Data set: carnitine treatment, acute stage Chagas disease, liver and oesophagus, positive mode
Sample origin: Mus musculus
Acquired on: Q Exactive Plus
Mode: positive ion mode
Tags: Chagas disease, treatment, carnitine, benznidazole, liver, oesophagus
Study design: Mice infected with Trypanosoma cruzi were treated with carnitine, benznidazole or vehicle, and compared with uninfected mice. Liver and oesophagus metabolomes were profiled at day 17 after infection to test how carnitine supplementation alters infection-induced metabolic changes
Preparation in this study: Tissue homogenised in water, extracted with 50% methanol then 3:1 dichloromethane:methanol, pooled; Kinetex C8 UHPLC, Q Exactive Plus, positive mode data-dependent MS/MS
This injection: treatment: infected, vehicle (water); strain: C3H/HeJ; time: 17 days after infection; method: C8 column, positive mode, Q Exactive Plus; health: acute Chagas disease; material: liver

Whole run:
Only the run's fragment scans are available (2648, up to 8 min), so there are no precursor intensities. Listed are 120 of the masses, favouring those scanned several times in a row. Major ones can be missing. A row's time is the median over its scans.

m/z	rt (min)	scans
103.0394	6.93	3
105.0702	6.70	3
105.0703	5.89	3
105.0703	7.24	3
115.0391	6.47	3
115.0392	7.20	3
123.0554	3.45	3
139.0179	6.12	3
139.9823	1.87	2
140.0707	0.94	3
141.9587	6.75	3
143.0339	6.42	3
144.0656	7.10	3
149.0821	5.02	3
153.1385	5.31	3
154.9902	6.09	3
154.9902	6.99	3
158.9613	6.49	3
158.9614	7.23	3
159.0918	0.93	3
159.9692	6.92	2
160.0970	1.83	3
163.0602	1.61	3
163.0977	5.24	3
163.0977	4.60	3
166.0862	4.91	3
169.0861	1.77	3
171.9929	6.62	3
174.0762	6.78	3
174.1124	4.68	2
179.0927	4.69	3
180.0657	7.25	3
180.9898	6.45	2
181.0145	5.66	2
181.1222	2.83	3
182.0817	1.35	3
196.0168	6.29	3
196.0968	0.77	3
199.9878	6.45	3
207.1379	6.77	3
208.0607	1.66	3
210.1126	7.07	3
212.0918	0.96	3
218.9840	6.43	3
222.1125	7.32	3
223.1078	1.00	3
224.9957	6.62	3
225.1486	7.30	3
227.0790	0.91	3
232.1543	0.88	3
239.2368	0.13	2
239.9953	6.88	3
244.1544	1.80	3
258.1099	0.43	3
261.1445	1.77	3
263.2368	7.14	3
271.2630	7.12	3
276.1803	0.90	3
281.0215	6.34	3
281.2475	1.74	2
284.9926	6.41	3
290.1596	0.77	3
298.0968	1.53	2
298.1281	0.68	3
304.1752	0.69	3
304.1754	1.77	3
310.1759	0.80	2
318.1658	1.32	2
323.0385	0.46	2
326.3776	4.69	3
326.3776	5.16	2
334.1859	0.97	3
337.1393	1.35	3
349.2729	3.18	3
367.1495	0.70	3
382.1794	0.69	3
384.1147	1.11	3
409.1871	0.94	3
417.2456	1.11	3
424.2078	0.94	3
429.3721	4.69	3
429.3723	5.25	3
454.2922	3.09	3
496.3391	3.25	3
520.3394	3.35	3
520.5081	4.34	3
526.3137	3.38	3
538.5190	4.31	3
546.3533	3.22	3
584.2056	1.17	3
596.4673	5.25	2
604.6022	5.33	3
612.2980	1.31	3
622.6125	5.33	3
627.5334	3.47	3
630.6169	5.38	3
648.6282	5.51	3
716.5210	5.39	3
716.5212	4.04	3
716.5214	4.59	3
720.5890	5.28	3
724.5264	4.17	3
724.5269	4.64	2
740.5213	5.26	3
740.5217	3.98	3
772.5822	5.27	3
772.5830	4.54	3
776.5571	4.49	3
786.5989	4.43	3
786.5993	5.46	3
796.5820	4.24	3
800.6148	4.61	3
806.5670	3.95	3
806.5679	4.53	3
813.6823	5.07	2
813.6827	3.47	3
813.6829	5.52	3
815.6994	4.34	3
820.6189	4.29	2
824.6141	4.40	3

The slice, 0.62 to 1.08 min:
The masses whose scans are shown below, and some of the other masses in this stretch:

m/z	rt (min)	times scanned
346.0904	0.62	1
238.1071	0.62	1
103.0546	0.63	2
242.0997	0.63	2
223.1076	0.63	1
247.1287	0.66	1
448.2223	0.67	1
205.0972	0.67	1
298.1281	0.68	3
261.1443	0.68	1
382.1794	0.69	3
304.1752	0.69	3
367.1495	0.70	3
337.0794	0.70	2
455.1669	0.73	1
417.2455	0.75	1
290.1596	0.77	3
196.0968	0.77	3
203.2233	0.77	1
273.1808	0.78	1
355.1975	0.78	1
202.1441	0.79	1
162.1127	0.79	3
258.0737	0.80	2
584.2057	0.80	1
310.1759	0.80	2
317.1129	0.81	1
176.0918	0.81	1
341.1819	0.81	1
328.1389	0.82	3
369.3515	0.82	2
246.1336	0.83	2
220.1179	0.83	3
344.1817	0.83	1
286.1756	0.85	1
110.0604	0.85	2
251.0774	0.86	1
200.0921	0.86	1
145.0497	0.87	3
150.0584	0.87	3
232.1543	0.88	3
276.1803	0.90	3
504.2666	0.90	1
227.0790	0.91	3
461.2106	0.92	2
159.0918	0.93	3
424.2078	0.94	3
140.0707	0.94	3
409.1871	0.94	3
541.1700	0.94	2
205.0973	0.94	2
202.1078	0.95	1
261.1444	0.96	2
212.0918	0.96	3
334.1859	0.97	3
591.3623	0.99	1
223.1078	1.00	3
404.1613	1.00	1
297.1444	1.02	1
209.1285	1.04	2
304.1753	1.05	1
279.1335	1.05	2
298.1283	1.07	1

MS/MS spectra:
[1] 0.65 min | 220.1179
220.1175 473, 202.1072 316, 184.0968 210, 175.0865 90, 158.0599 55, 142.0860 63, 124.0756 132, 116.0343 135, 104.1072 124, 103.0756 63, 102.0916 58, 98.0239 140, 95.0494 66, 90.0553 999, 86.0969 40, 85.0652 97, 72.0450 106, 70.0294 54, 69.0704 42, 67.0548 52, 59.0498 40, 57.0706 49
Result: pantothenic acid, C9H17NO5, [M+H]+, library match (level 2). SMILES CC(C)(CO)C(O)C(=O)NCCC(=O)O. Belongs to Organic oxygen compounds > Organooxygen compounds.
Peak assignments: 220.1175 C9H18NO5+ precursor; 202.1072 C9H16NO4+; 184.0968 C9H14NO3+; 142.0860 C7H12NO2+; 124.0756 C7H10NO+; 116.0343 C4H6NO3+; 103.0756 C5H11O2+; 98.0239 C4H4NO2+; 95.0494 C6H7O+; 90.0553 C3H8NO2+; 86.0969 C5H12N+; 85.0652 C5H9O+; 72.0450 C3H6NO+; 70.0294 C3H4NO+; 69.0704 C5H9+; 67.0548 C5H7+; 59.0498 C3H7O+; 57.0706 C4H9+

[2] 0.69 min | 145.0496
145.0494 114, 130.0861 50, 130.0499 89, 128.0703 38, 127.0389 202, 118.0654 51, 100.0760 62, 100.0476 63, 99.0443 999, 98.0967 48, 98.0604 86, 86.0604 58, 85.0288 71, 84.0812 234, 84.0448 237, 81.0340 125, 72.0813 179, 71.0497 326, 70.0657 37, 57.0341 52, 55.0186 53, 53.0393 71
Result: Neutral losses: H2O to 127.0389, CH2O2 to 99.0443, CH2O2 + H2O to 81.0340, C2H2O3 to 71.0497. By mass alone: 99.0443 C5H7O2+, 85.0288 C4H5O2+, 84.0448 C4H6NO+, 81.0340 C5H5O+, 71.0497 C4H7O+, 57.0341 C3H5O+, 55.0186 C3H3O+, 53.0393 C4H5+.

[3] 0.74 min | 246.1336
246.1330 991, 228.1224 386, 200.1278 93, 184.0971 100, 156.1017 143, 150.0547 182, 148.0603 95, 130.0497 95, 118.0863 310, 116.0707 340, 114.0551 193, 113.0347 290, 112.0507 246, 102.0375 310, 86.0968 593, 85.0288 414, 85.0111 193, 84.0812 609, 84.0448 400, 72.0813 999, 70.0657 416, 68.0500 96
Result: [M+H]+ of CAR 4:1;O, C11H19NO5 (rule-based lipid annotation). Only the carbons, unsaturation and extra oxygens of the chain are known.
Peak assignments: 246.1330 C11H20NO5+ precursor; 200.1278 C10H18NO3+; 184.0971 C9H14NO3+; 156.1017 C8H14NO2+; 150.0547 C8H8NO2+; 148.0603 C5H10NO4+; 130.0497 C5H8NO3+; 118.0863 C5H12NO2+; 116.0707 C5H10NO2+; 114.0551 C5H8NO2+; 86.0968 C5H12N+; 85.0288 C4H5O2+; 84.0812 C5H10N+; 84.0448 C4H6NO+; 72.0813 C4H10N+; 70.0657 C4H8N+; 68.0500 C4H6N+

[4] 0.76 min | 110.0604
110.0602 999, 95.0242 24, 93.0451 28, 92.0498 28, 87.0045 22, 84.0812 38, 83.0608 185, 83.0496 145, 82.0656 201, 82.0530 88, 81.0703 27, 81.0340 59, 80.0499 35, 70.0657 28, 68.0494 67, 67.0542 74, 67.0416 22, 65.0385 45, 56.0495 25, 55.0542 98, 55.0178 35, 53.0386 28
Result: Best ion formula, uncertain: C6H8NO+.
Peak assignments: 110.0602 C6H8NO+ precursor; 92.0498 C6H6N+; 83.0496 C5H7O+; 82.0656 C5H8N+; 81.0340 C5H5O+; 80.0499 C5H6N+; 68.0494 C4H6N+; 67.0542 C5H7+; 65.0385 C5H5+; 56.0495 C3H6N+; 55.0542 C4H7+; 55.0178 C3H3O+; 53.0386 C4H5+

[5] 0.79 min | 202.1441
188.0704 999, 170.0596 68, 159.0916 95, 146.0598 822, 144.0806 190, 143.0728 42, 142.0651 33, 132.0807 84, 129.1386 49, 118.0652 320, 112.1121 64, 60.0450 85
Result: By mass alone: 112.1121 C7H14N+, 60.0450 C2H6NO+.

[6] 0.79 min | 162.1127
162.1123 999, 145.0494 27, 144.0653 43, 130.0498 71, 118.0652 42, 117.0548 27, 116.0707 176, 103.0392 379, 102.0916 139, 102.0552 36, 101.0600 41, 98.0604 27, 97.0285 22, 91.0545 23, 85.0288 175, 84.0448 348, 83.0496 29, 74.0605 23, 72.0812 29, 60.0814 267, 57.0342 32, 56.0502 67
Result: Ion formula C7H16NO3+; adduct and structure open. Likely class: Organonitrogen compounds.
Peak assignments: 162.1123 C7H16NO3+ precursor; 117.0548 C5H9O3+; 116.0707 C5H10NO2+; 103.0392 C4H7O3+; 102.0916 C5H12NO+; 102.0552 C4H8NO2+; 101.0600 C5H9O2+; 98.0604 C5H8NO+; 91.0545 C7H7+; 85.0288 C4H5O2+; 84.0448 C4H6NO+; 83.0496 C5H7O+; 74.0605 C3H8NO+; 72.0812 C4H10N+; 60.0814 C3H10N+; 57.0342 C3H5O+; 56.0502 C3H6N+

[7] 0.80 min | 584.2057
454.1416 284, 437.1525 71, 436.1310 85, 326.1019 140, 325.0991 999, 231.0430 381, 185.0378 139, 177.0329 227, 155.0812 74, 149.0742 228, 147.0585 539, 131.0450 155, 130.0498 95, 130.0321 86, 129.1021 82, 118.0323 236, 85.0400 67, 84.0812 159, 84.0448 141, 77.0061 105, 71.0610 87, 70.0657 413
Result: Ion C21H38N5O10S2+, likely [M+H]+ of C21H37N5O10S2; structure open.
Structure candidates for C21H37N5O10S2 [M+H]+, most likely first: CC(C)(CO)C(O)C(=O)NCCC(=O)NCCSSCC(NC(=O)CCC(N)C(=O)O)C(=O)NCC(=O)O (in silico): 0.23; other: 0.77
Peak assignments: 325.0991 C9H17N4O9+; 185.0378 C7H9N2O2S+; 177.0329 C5H9N2O3S+; 155.0812 C7H11N2O2+; 149.0742 C5H13N2OS+; 147.0585 C5H11N2OS+; 131.0450 C4H7N2O3+; 130.0498 C5H8NO3+; 130.0321 C5H8NOS+; 129.1021 C6H13N2O+; 118.0323 C4H8NOS+; 85.0400 C3H5N2O+; 84.0812 C5H10N+; 84.0448 C4H6NO+; 77.0061 C2H5OS+; 71.0610 C3H7N2+; 70.0657 C4H8N+

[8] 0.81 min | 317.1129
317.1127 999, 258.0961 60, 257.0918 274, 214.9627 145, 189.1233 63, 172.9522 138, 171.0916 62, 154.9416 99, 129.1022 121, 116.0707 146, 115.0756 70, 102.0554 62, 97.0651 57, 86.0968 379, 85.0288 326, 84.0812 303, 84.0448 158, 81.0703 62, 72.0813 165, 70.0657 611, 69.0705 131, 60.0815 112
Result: Best ion formula, uncertain: C16H17N2O5+. The call may need more than this one scan.
Peak assignments: 317.1127 C16H17N2O5+ precursor; 257.0918 C14H13N2O3+; 171.0916 C11H11N2+; 116.0707 C5H10NO2+; 115.0756 C6H11O2+; 102.0554 C4H8NO2+; 97.0651 C6H9O+; 85.0288 C4H5O2+; 84.0812 C5H10N+; 84.0448 C4H6NO+; 81.0703 C6H9+; 72.0813 C4H10N+; 70.0657 C4H8N+; 69.0705 C5H9+; 60.0815 C3H10N+

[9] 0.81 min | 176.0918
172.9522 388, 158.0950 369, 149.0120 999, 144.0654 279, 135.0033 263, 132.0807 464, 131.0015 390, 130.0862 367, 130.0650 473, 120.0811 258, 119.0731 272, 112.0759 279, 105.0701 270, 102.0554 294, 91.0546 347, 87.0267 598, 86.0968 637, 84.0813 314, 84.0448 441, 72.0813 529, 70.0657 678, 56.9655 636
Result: Ion C7H14NO4+, likely [M+H]+ of C7H13NO4; structure open.

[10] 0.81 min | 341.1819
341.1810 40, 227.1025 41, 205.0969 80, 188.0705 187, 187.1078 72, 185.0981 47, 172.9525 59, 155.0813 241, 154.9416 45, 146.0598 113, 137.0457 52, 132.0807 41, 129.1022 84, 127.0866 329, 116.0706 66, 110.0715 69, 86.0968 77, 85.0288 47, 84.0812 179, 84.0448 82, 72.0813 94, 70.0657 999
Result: By mass alone: 116.0706 C5H10NO2+, 110.0715 C5H8N3+, 86.0968 C5H12N+, 84.0812 C5H10N+, 84.0448 C4H6NO+, 72.0813 C4H10N+, 70.0657 C4H8N+. Candidate ion formulas, none certain: C15H25N4O5+ 0.29.

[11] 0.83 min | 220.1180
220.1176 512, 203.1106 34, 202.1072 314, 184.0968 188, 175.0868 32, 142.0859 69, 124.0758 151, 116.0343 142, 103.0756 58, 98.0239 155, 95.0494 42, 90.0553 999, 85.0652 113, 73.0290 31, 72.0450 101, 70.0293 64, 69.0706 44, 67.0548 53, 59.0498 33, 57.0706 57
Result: Level 2: pantothenic acid | C9H17NO5 | [M+H]+ | CC(C)(CO)C(O)C(=O)NCCC(=O)O Regioisomers cannot be ruled out by MS2. Belongs to Organooxygen compounds.
Peak assignments: 220.1176 C9H18NO5+ precursor; 202.1072 C9H16NO4+; 184.0968 C9H14NO3+; 142.0859 C7H12NO2+; 124.0758 C7H10NO+; 116.0343 C4H6NO3+; 103.0756 C5H11O2+; 98.0239 C4H4NO2+; 95.0494 C6H7O+; 90.0553 C3H8NO2+; 85.0652 C5H9O+; 73.0290 C3H5O2+; 72.0450 C3H6NO+; 70.0293 C3H4NO+; 69.0706 C5H9+; 67.0548 C5H7+; 59.0498 C3H7O+; 57.0706 C4H9+

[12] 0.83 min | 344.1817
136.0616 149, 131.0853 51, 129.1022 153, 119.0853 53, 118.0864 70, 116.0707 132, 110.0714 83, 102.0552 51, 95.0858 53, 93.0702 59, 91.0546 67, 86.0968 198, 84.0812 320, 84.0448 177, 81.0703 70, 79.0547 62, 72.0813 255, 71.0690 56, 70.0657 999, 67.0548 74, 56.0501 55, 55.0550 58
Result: Ion C15H26N3O6+, likely [M+H]+ of C15H25N3O6; structure open.
Peak assignments: 136.0616 C4H10NO4+; 131.0853 C10H11+; 129.1022 C6H13N2O+; 119.0853 C9H11+; 118.0864 C5H12NO2+; 116.0707 C5H10NO2+; 110.0714 C5H8N3+; 102.0552 C4H8NO2+; 95.0858 C7H11+; 93.0702 C7H9+; 91.0546 C7H7+; 86.0968 C5H12N+; 84.0812 C5H10N+; 84.0448 C4H6NO+; 81.0703 C6H9+; 79.0547 C6H7+; 72.0813 C4H10N+; 70.0657 C4H8N+; 67.0548 C5H7+; 56.0501 C3H6N+; 55.0550 C4H7+

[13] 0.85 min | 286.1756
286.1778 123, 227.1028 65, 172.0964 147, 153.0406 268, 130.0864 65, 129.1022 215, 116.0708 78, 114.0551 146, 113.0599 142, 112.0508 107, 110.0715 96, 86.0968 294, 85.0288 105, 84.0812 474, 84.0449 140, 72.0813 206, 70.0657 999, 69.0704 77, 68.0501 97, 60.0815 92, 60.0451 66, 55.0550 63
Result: Ion C13H24N3O4+, likely [M+H]+ of C13H23N3O4; structure open. Likely class: Carboxylic acids and derivatives.
Peak assignments: 286.1778 C13H24N3O4+ precursor; 227.1028 C10H15N2O4+; 172.0964 C8H14NO3+; 130.0864 C6H12NO2+; 129.1022 C6H13N2O+; 116.0708 C5H10NO2+; 114.0551 C5H8NO2+; 113.0599 C6H9O2+; 112.0508 C4H6N3O+; 110.0715 C5H8N3+; 86.0968 C5H12N+; 85.0288 C4H5O2+; 84.0812 C5H10N+; 84.0449 C4H6NO+; 72.0813 C4H10N+; 70.0657 C4H8N+; 69.0704 C5H9+; 68.0501 C4H6N+; 60.0815 C3H10N+; 60.0451 C2H6NO+; 55.0550 C4H7+

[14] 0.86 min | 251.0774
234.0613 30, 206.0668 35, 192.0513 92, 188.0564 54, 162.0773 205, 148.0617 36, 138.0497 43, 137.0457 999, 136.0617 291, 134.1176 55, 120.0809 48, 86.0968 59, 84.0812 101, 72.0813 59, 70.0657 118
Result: Ion formula C10H11N4O4+; adduct and structure open. Another ion of the same compound would help confirm this.
Peak assignments: 137.0457 C5H5N4O+; 120.0809 C8H10N+; 70.0657 C4H8N+

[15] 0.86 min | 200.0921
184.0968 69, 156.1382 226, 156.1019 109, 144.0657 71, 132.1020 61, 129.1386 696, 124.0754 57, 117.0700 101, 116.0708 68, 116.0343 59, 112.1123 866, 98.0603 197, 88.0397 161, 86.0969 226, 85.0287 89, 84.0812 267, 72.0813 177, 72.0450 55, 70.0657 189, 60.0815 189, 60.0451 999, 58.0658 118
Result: Best ion formula, uncertain: C9H14NO4+.
Peak assignments: 156.1019 C8H14NO2+; 144.0657 C6H10NO3+; 124.0754 C7H10NO+; 116.0708 C5H10NO2+; 116.0343 C4H6NO3+; 112.1123 C7H14N+; 98.0603 C5H8NO+; 88.0397 C3H6NO2+; 86.0969 C5H12N+; 85.0287 C4H5O2+; 84.0812 C5H10N+; 72.0813 C4H10N+; 72.0450 C3H6NO+; 70.0657 C4H8N+; 60.0815 C3H10N+; 60.0451 C2H6NO+; 58.0658 C3H8N+

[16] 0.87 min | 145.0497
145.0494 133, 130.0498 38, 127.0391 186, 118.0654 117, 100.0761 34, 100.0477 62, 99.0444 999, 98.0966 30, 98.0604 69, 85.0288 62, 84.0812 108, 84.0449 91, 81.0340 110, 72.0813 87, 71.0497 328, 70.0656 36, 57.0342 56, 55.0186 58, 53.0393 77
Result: Neutral losses: H2O to 127.0391, CH2O2 to 99.0444, CH2O2 + H2O to 81.0340, C2H2O3 to 71.0497. By mass alone: 127.0391 C6H7O3+, 99.0444 C5H7O2+, 85.0288 C4H5O2+, 84.0449 C4H6NO+, 81.0340 C5H5O+, 71.0497 C4H7O+, 57.0342 C3H5O+, 55.0186 C3H3O+, 53.0393 C4H5+.

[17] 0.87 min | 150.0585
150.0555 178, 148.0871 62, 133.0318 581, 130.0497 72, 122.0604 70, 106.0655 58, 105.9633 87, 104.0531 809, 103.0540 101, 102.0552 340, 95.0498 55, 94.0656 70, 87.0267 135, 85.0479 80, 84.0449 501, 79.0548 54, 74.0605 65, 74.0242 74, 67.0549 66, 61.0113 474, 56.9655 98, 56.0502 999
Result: Formula C5H11NO2S, ion [M+H]+. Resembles Methionine (CSCCC(N)C(=O)O) but not peak for peak; possibly an isomer. Compound class: Carboxylic acids and derivatives.
Peak assignments: 133.0318 C5H9O2S+; 104.0531 C4H10NS+; 102.0552 C4H8NO2+; 87.0267 C4H7S+; 84.0449 C4H6NO+; 74.0605 C3H8NO+; 74.0242 C2H4NO2+; 61.0113 C2H5S+; 56.0502 C3H6N+

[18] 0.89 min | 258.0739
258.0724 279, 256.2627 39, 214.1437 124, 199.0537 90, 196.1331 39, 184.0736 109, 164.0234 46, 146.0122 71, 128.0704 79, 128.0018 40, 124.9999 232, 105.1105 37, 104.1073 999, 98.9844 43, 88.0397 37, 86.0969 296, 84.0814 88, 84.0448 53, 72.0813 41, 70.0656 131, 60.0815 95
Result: Best ion formula, uncertain: C12H13NNaO4+. Another ion of the same compound would help confirm this.

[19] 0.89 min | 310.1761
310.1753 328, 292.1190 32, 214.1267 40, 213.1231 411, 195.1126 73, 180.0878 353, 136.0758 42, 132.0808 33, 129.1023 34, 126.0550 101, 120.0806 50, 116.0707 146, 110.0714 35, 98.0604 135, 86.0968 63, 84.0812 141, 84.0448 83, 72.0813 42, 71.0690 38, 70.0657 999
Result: [M+H]+ of C15H23N3O4; a weak lead is Pro-Pro-Pro, O=C(O)C1CCCN1C(=O)C1CCCN1C(=O)C1CCCN1 or something close to it. Likely class: Polypeptides.
Peak assignments: 310.1753 C15H24N3O4+ precursor; 213.1231 C10H17N2O3+; 195.1126 C10H15N2O2+; 136.0758 C8H10NO+; 126.0550 C6H8NO2+; 120.0806 C8H10N+; 116.0707 C5H10NO2+; 98.0604 C5H8NO+; 86.0968 C5H12N+; 84.0812 C5H10N+; 84.0448 C4H6NO+; 72.0813 C4H10N+; 70.0657 C4H8N+

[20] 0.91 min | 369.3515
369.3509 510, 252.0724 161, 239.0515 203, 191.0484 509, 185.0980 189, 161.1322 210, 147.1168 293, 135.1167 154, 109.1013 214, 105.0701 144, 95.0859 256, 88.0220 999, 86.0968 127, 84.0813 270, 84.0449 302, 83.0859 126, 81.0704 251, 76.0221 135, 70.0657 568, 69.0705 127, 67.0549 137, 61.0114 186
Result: By mass alone: 161.1322 C12H17+, 147.1168 C11H15+, 135.1167 C10H15+, 109.1013 C8H13+, 105.0701 C8H9+, 95.0859 C7H11+, 86.0968 C5H12N+, 84.0813 C5H10N+, 84.0449 C4H6NO+, 83.0859 C6H11+, 81.0704 C6H9+, 70.0657 C4H8N+, 69.0705 C5H9+, 67.0549 C5H7+.

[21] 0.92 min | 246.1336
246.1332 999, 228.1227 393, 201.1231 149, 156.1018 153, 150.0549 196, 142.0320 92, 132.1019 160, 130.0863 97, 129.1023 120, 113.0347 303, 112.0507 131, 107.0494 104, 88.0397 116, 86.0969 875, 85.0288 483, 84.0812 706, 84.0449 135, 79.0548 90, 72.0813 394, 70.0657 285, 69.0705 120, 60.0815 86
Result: acylcarnitine; CAR 4:1;O; C11H19NO5; [M+H]+. Only the carbons, unsaturation and extra oxygens of the chain are known.
Peak assignments: 246.1332 C11H20NO5+ precursor; 228.1227 C11H18NO4+; 156.1018 C8H14NO2+; 150.0549 C8H8NO2+; 132.1019 C6H14NO2+; 130.0863 C6H12NO2+; 107.0494 C7H7O+; 88.0397 C3H6NO2+; 86.0969 C5H12N+; 85.0288 C4H5O2+; 84.0812 C5H10N+; 84.0449 C4H6NO+; 79.0548 C6H7+; 72.0813 C4H10N+; 70.0657 C4H8N+; 69.0705 C5H9+; 60.0815 C3H10N+

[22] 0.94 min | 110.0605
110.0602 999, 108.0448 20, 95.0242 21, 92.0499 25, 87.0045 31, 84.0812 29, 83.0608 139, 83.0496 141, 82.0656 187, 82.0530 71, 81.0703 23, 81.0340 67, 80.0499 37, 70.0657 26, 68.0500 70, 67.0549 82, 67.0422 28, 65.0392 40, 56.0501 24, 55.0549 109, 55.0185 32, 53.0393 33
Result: Best ion formula, uncertain: C6H8NO+.
Peak assignments: 110.0602 C6H8NO+ precursor; 92.0499 C6H6N+; 83.0496 C5H7O+; 82.0656 C5H8N+; 81.0340 C5H5O+; 80.0499 C5H6N+; 68.0500 C4H6N+; 67.0549 C5H7+; 65.0392 C5H5+; 56.0501 C3H6N+; 55.0549 C4H7+; 55.0185 C3H3O+; 53.0393 C4H5+

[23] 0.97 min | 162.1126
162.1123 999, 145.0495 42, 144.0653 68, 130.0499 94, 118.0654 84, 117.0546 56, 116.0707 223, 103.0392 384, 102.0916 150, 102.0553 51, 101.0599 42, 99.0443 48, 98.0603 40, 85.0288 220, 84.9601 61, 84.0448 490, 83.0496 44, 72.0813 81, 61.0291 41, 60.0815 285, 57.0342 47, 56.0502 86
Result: Ion formula C7H16NO3+; adduct and structure open. Likely class: Organonitrogen compounds.
Peak assignments: 162.1123 C7H16NO3+ precursor; 117.0546 C5H9O3+; 116.0707 C5H10NO2+; 103.0392 C4H7O3+; 102.0916 C5H12NO+; 102.0553 C4H8NO2+; 101.0599 C5H9O2+; 99.0443 C5H7O2+; 98.0603 C5H8NO+; 85.0288 C4H5O2+; 84.0448 C4H6NO+; 83.0496 C5H7O+; 72.0813 C4H10N+; 61.0291 C2H5O2+; 60.0815 C3H10N+; 57.0342 C3H5O+; 56.0502 C3H6N+

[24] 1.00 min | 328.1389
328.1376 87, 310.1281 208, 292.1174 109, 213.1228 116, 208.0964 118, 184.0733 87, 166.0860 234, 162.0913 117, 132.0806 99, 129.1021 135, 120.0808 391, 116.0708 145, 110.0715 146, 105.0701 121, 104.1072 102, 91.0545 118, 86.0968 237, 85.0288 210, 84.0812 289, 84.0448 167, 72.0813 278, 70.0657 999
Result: Ion C15H22NO7+, likely [M+H]+ of C15H21NO7; structure open.
Structure candidates for C15H21NO7 [M+H]+, most likely first: O=CC(NC(Cc1ccccc1)C(=O)O)C(O)C(O)C(O)CO: 0.22; O=C(O)C(Cc1ccccc1)NC1OC(CO)C(O)C(O)C1O (in silico): 0.08; other: 0.70
Peak assignments: 328.1376 C15H22NO7+ precursor; 310.1281 C15H20NO6+; 292.1174 C15H18NO5+; 208.0964 C11H14NO3+; 166.0860 C9H12NO2+; 162.0913 C10H12NO+; 132.0806 C9H10N+; 120.0808 C8H10N+; 116.0708 C5H10NO2+; 105.0701 C8H9+; 104.1072 C5H14NO+; 91.0545 C7H7+; 86.0968 C5H12N+; 85.0288 C4H5O2+; 84.0812 C5H10N+; 84.0448 C4H6NO+; 72.0813 C4H10N+; 70.0657 C4H8N+

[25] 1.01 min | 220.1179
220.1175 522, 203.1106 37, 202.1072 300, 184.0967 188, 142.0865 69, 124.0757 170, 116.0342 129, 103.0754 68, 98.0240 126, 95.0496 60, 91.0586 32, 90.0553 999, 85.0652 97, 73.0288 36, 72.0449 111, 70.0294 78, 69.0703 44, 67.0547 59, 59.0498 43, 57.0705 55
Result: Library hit: pantothenic acid; C9H17NO5; [M+H]+; CC(C)(CO)C(O)C(=O)NCCC(=O)O. No standard was run, so an isomer is possible. Class: Organooxygen compounds.
Peak assignments: 220.1175 C9H18NO5+ precursor; 202.1072 C9H16NO4+; 184.0967 C9H14NO3+; 142.0865 C7H12NO2+; 124.0757 C7H10NO+; 116.0342 C4H6NO3+; 103.0754 C5H11O2+; 98.0240 C4H4NO2+; 95.0496 C6H7O+; 90.0553 C3H8NO2+; 85.0652 C5H9O+; 73.0288 C3H5O2+; 72.0449 C3H6NO+; 70.0294 C3H4NO+; 69.0703 C5H9+; 67.0547 C5H7+; 59.0498 C3H7O+; 57.0705 C4H9+

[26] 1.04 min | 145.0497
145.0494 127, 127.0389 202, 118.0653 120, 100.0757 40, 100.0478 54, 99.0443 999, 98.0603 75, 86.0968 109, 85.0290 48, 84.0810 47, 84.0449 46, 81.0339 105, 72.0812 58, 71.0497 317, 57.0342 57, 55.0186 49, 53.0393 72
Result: Neutral losses: H2O to 127.0389, CH2O2 to 99.0443, CH2O2 + H2O to 81.0339, C2H2O3 to 71.0497. By mass alone: 99.0443 C5H7O2+, 81.0339 C5H5O+, 71.0497 C4H7O+, 57.0342 C3H5O+, 53.0393 C4H5+.

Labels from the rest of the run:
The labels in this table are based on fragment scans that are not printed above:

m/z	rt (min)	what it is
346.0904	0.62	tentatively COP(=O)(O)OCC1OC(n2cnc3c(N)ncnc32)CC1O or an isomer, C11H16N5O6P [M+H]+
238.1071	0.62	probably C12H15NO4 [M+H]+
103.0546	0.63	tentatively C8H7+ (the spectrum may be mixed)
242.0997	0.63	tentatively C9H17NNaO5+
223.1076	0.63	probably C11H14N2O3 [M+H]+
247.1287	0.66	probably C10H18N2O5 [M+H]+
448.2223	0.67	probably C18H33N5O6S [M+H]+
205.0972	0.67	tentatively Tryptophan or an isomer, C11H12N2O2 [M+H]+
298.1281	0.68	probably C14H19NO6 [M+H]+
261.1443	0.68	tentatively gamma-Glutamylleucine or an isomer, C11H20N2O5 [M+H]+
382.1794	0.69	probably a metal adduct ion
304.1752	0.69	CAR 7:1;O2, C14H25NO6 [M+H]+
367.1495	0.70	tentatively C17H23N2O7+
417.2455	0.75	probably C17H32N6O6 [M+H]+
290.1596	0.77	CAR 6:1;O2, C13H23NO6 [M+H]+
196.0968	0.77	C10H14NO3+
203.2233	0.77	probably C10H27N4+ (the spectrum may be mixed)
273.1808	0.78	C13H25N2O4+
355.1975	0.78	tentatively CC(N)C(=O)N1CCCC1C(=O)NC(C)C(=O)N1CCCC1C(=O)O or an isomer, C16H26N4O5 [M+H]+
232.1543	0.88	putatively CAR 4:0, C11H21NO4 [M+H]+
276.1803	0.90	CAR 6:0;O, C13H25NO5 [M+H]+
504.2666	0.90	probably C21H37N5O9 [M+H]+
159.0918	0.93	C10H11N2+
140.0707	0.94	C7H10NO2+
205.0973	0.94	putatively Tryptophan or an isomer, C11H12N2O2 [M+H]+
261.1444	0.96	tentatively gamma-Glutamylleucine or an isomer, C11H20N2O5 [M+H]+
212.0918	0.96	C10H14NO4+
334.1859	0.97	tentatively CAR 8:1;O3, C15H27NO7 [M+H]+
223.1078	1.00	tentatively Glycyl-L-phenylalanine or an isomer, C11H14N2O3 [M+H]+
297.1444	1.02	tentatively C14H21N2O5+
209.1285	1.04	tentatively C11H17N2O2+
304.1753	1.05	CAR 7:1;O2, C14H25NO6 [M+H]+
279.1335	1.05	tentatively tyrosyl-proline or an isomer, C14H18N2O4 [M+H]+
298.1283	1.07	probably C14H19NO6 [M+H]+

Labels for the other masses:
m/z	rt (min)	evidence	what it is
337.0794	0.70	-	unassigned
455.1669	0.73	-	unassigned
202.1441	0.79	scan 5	unassigned
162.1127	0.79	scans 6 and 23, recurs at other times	C7H16NO3+ (perhaps background, or a peak's tail)
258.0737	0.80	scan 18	tentatively C12H13NNaO4+
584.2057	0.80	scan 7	probably C21H37N5O10S2 [M+H]+
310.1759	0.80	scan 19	tentatively Pro-Pro-Pro or an isomer, C15H23N3O4 [M+H]+
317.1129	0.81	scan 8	tentatively C16H17N2O5+
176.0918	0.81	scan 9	probably C7H13NO4 [M+H]+
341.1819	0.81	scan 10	unassigned
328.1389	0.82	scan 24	probably C15H21NO7 [M+H]+
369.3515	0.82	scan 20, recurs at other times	unassigned (perhaps background, or a peak's tail)
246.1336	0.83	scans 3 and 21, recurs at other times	CAR 4:1;O, C11H19NO5 [M+H]+ (perhaps background, or a peak's tail)
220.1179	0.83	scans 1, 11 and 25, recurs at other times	putatively pantothenic acid, C9H17NO5 [M+H]+ (perhaps background, or a peak's tail)
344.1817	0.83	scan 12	probably C15H25N3O6 [M+H]+
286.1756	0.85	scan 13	probably C13H23N3O4 [M+H]+
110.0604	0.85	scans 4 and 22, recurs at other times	tentatively C6H8NO+ (perhaps background, or a peak's tail)
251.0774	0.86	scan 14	probably C10H11N4O4+
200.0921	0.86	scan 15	tentatively C9H14NO4+
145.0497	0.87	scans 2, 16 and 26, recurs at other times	unassigned (perhaps background, or a peak's tail)
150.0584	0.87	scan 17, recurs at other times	tentatively Methionine or an isomer, C5H11NO2S [M+H]+ (perhaps background, or a peak's tail)
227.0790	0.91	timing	probably [M+Na]+ of the molecule that gives 205.0973 (putatively Tryptophan or an isomer)
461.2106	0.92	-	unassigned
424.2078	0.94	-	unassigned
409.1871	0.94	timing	probably [2M+H]+ of the molecule that gives 205.0973 (putatively Tryptophan or an isomer)
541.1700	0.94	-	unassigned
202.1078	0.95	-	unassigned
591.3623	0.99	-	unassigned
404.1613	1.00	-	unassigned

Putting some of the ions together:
- At 0.94 min, 3 masses probably come from one molecule, putatively Tryptophan or an isomer (C11H12N2O2): 205.0973 [M+H]+, 227.0790 [M+Na]+ and 409.1871 [2M+H]+.